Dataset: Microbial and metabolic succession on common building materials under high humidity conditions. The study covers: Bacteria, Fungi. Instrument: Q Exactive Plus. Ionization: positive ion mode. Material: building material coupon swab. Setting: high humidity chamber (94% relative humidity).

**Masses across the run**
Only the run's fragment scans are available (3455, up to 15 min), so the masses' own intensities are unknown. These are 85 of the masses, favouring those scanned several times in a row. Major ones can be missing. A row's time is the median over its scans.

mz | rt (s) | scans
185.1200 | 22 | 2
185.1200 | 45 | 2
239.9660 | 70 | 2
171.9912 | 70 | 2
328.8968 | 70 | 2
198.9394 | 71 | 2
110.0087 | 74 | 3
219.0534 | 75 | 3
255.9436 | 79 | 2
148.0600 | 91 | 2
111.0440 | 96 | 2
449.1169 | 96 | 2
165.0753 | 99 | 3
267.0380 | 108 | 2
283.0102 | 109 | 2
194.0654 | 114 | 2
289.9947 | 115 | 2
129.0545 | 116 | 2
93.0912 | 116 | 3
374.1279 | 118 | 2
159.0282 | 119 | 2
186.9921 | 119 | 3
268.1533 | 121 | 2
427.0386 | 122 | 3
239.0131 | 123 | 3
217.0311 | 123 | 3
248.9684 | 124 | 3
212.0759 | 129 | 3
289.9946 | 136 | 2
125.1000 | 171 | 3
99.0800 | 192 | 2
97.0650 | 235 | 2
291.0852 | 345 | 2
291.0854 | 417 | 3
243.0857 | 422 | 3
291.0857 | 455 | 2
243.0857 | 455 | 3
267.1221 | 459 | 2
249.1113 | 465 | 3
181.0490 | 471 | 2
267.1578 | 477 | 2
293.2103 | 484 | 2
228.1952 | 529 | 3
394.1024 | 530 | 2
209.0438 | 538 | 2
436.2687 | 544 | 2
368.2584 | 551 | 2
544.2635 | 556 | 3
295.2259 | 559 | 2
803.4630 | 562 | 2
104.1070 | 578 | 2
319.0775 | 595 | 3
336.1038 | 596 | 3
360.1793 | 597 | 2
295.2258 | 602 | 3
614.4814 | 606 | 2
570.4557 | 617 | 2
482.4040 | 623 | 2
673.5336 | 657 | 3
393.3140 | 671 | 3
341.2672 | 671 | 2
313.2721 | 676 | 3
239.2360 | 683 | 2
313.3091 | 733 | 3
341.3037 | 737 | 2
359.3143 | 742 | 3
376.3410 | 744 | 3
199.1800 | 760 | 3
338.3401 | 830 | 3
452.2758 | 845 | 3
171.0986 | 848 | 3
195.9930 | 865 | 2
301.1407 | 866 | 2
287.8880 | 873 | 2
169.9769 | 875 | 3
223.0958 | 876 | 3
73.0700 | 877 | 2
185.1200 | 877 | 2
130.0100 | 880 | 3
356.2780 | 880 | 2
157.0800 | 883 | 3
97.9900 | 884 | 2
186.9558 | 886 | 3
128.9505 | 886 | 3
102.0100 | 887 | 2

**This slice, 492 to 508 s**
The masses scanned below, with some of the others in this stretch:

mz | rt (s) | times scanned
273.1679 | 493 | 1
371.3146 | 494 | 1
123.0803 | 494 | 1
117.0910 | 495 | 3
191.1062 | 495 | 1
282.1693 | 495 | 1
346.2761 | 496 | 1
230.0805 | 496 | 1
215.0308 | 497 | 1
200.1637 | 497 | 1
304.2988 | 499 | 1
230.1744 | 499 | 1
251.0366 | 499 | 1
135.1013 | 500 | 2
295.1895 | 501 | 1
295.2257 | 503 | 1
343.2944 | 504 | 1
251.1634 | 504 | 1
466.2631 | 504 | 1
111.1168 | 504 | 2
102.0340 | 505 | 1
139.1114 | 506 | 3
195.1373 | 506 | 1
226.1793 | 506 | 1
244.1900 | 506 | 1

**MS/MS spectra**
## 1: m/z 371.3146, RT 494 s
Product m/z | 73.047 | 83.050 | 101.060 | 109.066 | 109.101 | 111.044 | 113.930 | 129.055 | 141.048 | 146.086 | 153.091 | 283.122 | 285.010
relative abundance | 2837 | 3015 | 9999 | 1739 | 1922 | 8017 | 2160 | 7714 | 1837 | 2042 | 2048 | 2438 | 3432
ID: Ion formula C22H43O4+; adduct and structure open. (p = 0.99).
Assigned peaks:
  153.091 = C9H13O2+
  129.055 = C6H9O3+
  111.044 = C6H7O2+
  109.101 = C8H13+
  101.060 = C5H9O2+
  83.050 = C5H7O+

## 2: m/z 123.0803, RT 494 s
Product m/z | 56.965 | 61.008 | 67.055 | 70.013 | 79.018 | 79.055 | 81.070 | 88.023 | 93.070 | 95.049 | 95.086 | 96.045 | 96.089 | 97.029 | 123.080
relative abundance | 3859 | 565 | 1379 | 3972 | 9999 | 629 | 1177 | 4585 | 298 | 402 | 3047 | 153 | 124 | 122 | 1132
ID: C8H11O+; most likely C8H10O as [M+H]+. No structure assigned. (p = 0.97).
Assigned peaks:
  123.080 = precursor
  95.086 = C7H11+
  95.049 = C6H7O+
  81.070 = C6H9+
  79.055 = C6H7+
  79.018 = C5H3O+
  67.055 = C5H7+

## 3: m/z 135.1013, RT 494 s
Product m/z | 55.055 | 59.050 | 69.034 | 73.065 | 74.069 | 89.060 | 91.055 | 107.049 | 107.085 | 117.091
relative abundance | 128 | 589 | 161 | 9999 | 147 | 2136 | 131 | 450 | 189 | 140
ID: [M+H]+ of C6H14O3, probably 2-(2-Ethoxyethoxy)ethanol, CCOCCOCCO. (p = 0.80). Class: Organooxygen compounds.
Possible structures for C6H14O3 [M+H]+ (probability):
  2-(2-Ethoxyethoxy)ethanol, CCOCCOCCO (80%)
  something else (20%)
Assigned peaks:
  89.060 = C4H9O2+
  73.065 = C4H9O+
  59.050 = C3H7O+

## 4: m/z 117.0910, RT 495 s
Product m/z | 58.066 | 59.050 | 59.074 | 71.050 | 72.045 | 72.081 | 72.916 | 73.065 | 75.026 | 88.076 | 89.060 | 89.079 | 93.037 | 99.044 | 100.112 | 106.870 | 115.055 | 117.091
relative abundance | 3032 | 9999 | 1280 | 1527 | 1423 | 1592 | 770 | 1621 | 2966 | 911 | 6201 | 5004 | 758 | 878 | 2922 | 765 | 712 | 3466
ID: Best ion formula, uncertain: C6H13O2+. (p = 0.76).
Assigned peaks:
  117.091 = precursor
  89.060 = C4H9O2+
  73.065 = C4H9O+
  71.050 = C4H7O+
  59.050 = C3H7O+

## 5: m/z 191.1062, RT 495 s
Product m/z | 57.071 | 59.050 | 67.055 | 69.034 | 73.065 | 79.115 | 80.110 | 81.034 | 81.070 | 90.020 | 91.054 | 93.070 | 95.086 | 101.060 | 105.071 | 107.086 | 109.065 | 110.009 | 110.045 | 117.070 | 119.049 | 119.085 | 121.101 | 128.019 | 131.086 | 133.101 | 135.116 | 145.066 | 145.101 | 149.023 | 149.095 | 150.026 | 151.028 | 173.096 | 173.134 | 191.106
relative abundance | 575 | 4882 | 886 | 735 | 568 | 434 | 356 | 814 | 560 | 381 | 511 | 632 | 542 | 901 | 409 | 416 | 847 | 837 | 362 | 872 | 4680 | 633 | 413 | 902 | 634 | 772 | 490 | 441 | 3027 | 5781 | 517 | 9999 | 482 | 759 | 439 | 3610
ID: Ion formula C12H15O2+; adduct and structure open.

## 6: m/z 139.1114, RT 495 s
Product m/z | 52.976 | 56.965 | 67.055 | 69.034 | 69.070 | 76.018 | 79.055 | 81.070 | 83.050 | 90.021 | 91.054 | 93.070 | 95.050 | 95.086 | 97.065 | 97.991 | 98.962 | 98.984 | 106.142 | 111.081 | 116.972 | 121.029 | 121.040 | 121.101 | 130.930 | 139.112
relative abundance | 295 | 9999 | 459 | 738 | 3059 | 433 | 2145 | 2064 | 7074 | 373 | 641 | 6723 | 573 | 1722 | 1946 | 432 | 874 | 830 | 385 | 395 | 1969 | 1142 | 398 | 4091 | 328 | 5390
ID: Ion formula C9H15O+; adduct and structure open. (p = 1.00).
Assigned peaks:
  139.112 = precursor
  121.101 = C9H13+
  97.065 = C6H9O+
  95.086 = C7H11+
  95.050 = C6H7O+
  93.070 = C7H9+
  91.054 = C7H7+
  83.050 = C5H7O+
  81.070 = C6H9+
  79.055 = C6H7+
  69.070 = C5H9+
  69.034 = C4H5O+
  67.055 = C5H7+

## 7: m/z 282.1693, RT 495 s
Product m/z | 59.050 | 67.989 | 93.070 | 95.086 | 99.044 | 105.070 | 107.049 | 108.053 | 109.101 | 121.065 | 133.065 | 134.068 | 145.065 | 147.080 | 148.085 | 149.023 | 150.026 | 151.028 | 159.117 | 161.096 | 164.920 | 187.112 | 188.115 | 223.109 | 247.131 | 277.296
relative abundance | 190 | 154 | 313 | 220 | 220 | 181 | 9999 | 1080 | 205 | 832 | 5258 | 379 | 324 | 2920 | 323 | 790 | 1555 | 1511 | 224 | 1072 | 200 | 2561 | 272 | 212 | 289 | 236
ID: Best ion formula, uncertain: C15H24NO4+. Another ion of the same compound would help confirm this. (p = 0.77).
Assigned peaks:
  187.112 = C13H15O+
  161.096 = C11H13O+
  149.023 = C8H5O3+
  147.080 = C10H11O+
  133.065 = C9H9O+
  121.065 = C8H9O+
  107.049 = C7H7O+

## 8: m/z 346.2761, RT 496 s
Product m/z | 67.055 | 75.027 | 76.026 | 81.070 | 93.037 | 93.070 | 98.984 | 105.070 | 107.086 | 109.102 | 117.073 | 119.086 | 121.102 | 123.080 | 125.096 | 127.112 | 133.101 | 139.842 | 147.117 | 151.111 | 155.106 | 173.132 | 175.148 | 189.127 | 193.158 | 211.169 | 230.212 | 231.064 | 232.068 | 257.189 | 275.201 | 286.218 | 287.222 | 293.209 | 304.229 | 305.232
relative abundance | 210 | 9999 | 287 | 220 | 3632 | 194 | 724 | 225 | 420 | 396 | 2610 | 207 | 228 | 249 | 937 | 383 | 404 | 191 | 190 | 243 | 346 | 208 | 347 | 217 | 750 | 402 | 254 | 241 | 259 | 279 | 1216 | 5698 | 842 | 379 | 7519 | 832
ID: Best ion formula, uncertain: C19H40NO2S+. This scan alone may not settle the call. (p = 0.68).
Assigned peaks:
  304.229 = C16H34NO2S+
  286.218 = C16H32NOS+
  211.169 = C13H23O2+
  133.101 = C10H13+
  125.096 = C8H13O+
  117.073 = C6H13S+
  107.086 = C8H11+
  93.037 = C3H9OS+
  75.027 = C3H7S+

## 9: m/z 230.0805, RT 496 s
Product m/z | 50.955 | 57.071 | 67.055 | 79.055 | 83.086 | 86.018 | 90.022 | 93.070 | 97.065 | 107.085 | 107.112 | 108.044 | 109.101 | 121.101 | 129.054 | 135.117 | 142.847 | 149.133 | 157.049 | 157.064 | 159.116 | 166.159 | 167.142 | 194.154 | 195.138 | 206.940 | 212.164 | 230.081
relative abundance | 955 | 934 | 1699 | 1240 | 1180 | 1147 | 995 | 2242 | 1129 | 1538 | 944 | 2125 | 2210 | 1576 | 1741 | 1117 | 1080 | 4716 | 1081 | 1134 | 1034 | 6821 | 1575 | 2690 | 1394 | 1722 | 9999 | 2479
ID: Ion formula C13H12NO3+; adduct and structure open. This scan alone may not settle the call. Some main peaks are unassigned, so the spectrum may be mixed.

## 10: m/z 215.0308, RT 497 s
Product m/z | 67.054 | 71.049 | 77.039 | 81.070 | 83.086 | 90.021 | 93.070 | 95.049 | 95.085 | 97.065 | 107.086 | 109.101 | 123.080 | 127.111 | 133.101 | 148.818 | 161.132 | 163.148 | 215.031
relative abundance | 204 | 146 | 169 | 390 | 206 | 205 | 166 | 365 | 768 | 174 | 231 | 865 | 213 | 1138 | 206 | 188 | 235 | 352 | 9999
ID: Ion formula C10H8NaO4+; adduct and structure open. Another ion of the same compound would help confirm this.

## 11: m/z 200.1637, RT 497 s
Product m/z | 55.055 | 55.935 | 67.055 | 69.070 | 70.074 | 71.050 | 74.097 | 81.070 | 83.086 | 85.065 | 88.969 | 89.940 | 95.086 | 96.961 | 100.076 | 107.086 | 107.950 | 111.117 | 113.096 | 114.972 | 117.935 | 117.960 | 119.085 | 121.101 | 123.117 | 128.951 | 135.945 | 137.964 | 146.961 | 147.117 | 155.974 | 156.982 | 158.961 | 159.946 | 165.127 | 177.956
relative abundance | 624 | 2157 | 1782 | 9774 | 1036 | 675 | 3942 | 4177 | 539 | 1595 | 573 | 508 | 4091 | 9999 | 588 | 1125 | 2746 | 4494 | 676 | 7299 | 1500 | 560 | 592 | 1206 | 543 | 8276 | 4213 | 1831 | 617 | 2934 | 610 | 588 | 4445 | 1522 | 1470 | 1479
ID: Ion formula C11H22NO2+; adduct and structure open. This scan alone may not settle the call. Some main peaks are unassigned, so the spectrum may be mixed.

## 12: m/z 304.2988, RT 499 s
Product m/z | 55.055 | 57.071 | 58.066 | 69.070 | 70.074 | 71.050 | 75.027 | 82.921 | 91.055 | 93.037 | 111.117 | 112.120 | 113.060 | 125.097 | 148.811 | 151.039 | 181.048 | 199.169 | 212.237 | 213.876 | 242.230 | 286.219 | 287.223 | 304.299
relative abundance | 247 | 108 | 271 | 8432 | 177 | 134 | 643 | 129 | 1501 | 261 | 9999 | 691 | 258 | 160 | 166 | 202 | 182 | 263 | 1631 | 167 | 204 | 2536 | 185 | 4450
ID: Benzododecinium, CCCCCCCCCCCC[N+](C)(C)Cc1ccccc1 or a close isomer (C21H38N, [M]+). (p = 0.93). Class: Benzene and substituted derivatives.
Assigned peaks:
  304.299 = precursor
  212.237 = C14H30N+
  111.117 = C8H15+
  91.055 = C7H7+
  69.070 = C5H9+

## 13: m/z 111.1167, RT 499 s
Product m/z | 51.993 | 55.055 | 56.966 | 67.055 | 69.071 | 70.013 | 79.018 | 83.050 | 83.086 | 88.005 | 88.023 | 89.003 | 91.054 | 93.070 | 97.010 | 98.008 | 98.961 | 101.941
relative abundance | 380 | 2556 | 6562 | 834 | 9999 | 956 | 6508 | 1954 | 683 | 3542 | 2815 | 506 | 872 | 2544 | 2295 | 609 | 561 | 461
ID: Ion formula C8H15+; adduct and structure open. This scan alone may not settle the call. Some main peaks are unassigned, so the spectrum may be mixed.

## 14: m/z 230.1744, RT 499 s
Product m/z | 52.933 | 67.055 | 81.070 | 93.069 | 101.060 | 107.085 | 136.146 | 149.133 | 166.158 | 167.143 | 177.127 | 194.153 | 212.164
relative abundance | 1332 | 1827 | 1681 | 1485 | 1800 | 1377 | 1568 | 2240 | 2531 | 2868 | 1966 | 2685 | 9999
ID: C12H24NO3+; most likely C12H23NO3 as [M+H]+. No structure assigned. (p = 0.93). Class: Fatty Acyls.
Possible structures for C12H23NO3 [M+H]+ (probability):
  12-amino-12-oxododecanoic acid, NC(=O)CCCCCCCCCCC(=O)O (in silico) (21%)
  something else (79%)
Assigned peaks:
  212.164 = C12H22NO2+
  194.153 = C12H20NO+
  177.127 = C12H17O+
  167.143 = C11H19O+
  166.158 = C11H20N+
  149.133 = C11H17+
  107.085 = C8H11+
  101.060 = C5H9O2+
  93.069 = C7H9+
  81.070 = C6H9+
  67.055 = C5H7+

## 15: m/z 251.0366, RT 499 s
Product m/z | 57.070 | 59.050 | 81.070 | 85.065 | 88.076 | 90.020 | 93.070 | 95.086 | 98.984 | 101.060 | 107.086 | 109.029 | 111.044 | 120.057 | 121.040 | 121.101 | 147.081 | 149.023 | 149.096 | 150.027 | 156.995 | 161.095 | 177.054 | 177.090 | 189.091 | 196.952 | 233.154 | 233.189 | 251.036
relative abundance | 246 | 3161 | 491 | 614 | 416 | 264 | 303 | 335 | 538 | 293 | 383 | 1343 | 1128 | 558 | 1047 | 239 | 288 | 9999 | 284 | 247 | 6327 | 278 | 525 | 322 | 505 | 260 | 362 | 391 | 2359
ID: Tentatively Bisphenol S, O=S(=O)(c1ccc(O)cc1)c1ccc(O)cc1 (C12H10O4S, [M+H]+). (p = 0.64). Class: Benzene and substituted derivatives.
Possible structures for C12H10O4S [M+H]+ (probability):
  Bisphenol S, O=S(=O)(c1ccc(O)cc1)c1ccc(O)cc1 (64%)
  something else (36%)
Assigned peaks:
  251.036 = precursor
  177.054 = C10H9O3+
  156.995 = C6H5O3S+
  149.023 = C8H5O3+
  111.044 = C6H7O2+
  109.029 = C6H5O2+

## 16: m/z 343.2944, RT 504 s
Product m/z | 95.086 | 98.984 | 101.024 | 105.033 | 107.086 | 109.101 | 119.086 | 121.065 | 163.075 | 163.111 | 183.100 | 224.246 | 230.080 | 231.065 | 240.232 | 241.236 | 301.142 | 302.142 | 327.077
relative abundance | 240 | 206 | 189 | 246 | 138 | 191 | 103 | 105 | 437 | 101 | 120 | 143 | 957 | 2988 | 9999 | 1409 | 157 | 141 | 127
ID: Ion formula C19H39N2O3+; adduct and structure open. (p = 0.99). Class: Carboxylic acids and derivatives.
Assigned peaks:
  240.232 = C15H30NO+
  163.075 = C10H11O2+

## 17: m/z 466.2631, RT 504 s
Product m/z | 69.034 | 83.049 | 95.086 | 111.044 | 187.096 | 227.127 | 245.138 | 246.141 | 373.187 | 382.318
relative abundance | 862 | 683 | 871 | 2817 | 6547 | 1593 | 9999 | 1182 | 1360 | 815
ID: C21H40NO10+; most likely C21H36O10 as [M+NH4]+. No structure assigned. (p = 0.94).
Possible structures for C21H36O10 [M+NH4]+ (probability):
  CC(O)COC(=O)CCCCC(=O)OCC(C)OC(=O)CCCCC(=O)OCC(C)O (in silico) (6%)
  CC(COC(=O)CCCCC(=O)O)OCC(C)OCC(C)OC(=O)CCCCC(=O)O (4%)
  something else (90%)
Assigned peaks:
  373.187 = C18H29O8+
  245.138 = C12H21O5+
  227.127 = C12H19O4+
  187.096 = C9H15O4+
  111.044 = C6H7O2+
  95.086 = C7H11+
  83.049 = C5H7O+
  69.034 = C4H5O+

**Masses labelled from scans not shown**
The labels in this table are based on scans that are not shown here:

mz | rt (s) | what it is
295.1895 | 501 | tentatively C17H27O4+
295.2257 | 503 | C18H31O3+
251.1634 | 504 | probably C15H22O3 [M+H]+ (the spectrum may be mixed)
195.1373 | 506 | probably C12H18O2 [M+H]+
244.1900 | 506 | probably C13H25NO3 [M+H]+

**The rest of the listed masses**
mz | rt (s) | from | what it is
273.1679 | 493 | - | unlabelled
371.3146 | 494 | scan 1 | C22H43O4+
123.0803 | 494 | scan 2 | probably C8H10O [M+H]+
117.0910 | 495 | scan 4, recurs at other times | tentatively C6H13O2+ (perhaps background, or a peak's tail)
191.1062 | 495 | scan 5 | probably C12H15O2+
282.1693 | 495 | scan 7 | tentatively C15H24NO4+
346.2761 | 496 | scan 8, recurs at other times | tentatively C19H40NO2S+ (perhaps background, or a peak's tail)
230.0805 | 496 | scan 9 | probably C13H12NO3+ (the spectrum may be mixed)
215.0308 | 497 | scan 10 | probably C10H8NaO4+
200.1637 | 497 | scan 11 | probably C11H22NO2+ (the spectrum may be mixed)
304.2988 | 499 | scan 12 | Benzododecinium or an isomer, C21H38N [M]+, usually a lab contaminant
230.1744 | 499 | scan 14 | probably C12H23NO3 [M+H]+
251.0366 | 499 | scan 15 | tentatively Bisphenol S, C12H10O4S [M+H]+, usually a lab contaminant
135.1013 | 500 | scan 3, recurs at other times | likely 2-(2-Ethoxyethoxy)ethanol, C6H14O3 [M+H]+, usually a lab contaminant (perhaps background, or a peak's tail)
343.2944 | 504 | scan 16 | C19H39N2O3+
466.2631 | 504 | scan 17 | probably C21H36O10 [M+NH4]+
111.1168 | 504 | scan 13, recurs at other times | probably C8H15+ (the spectrum may be mixed) (perhaps background, or a peak's tail)
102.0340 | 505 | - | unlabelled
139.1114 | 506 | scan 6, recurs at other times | C9H15O+ (perhaps background, or a peak's tail)
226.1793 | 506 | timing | probably [M+H-H2O]+ of the molecule that gives 244.1900 (C13H25NO3)

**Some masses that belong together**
- At 506 s, 2 masses probably come from one molecule, C13H25NO3: 244.1900 [M+H]+ and 226.1793 [M+H-H2O]+.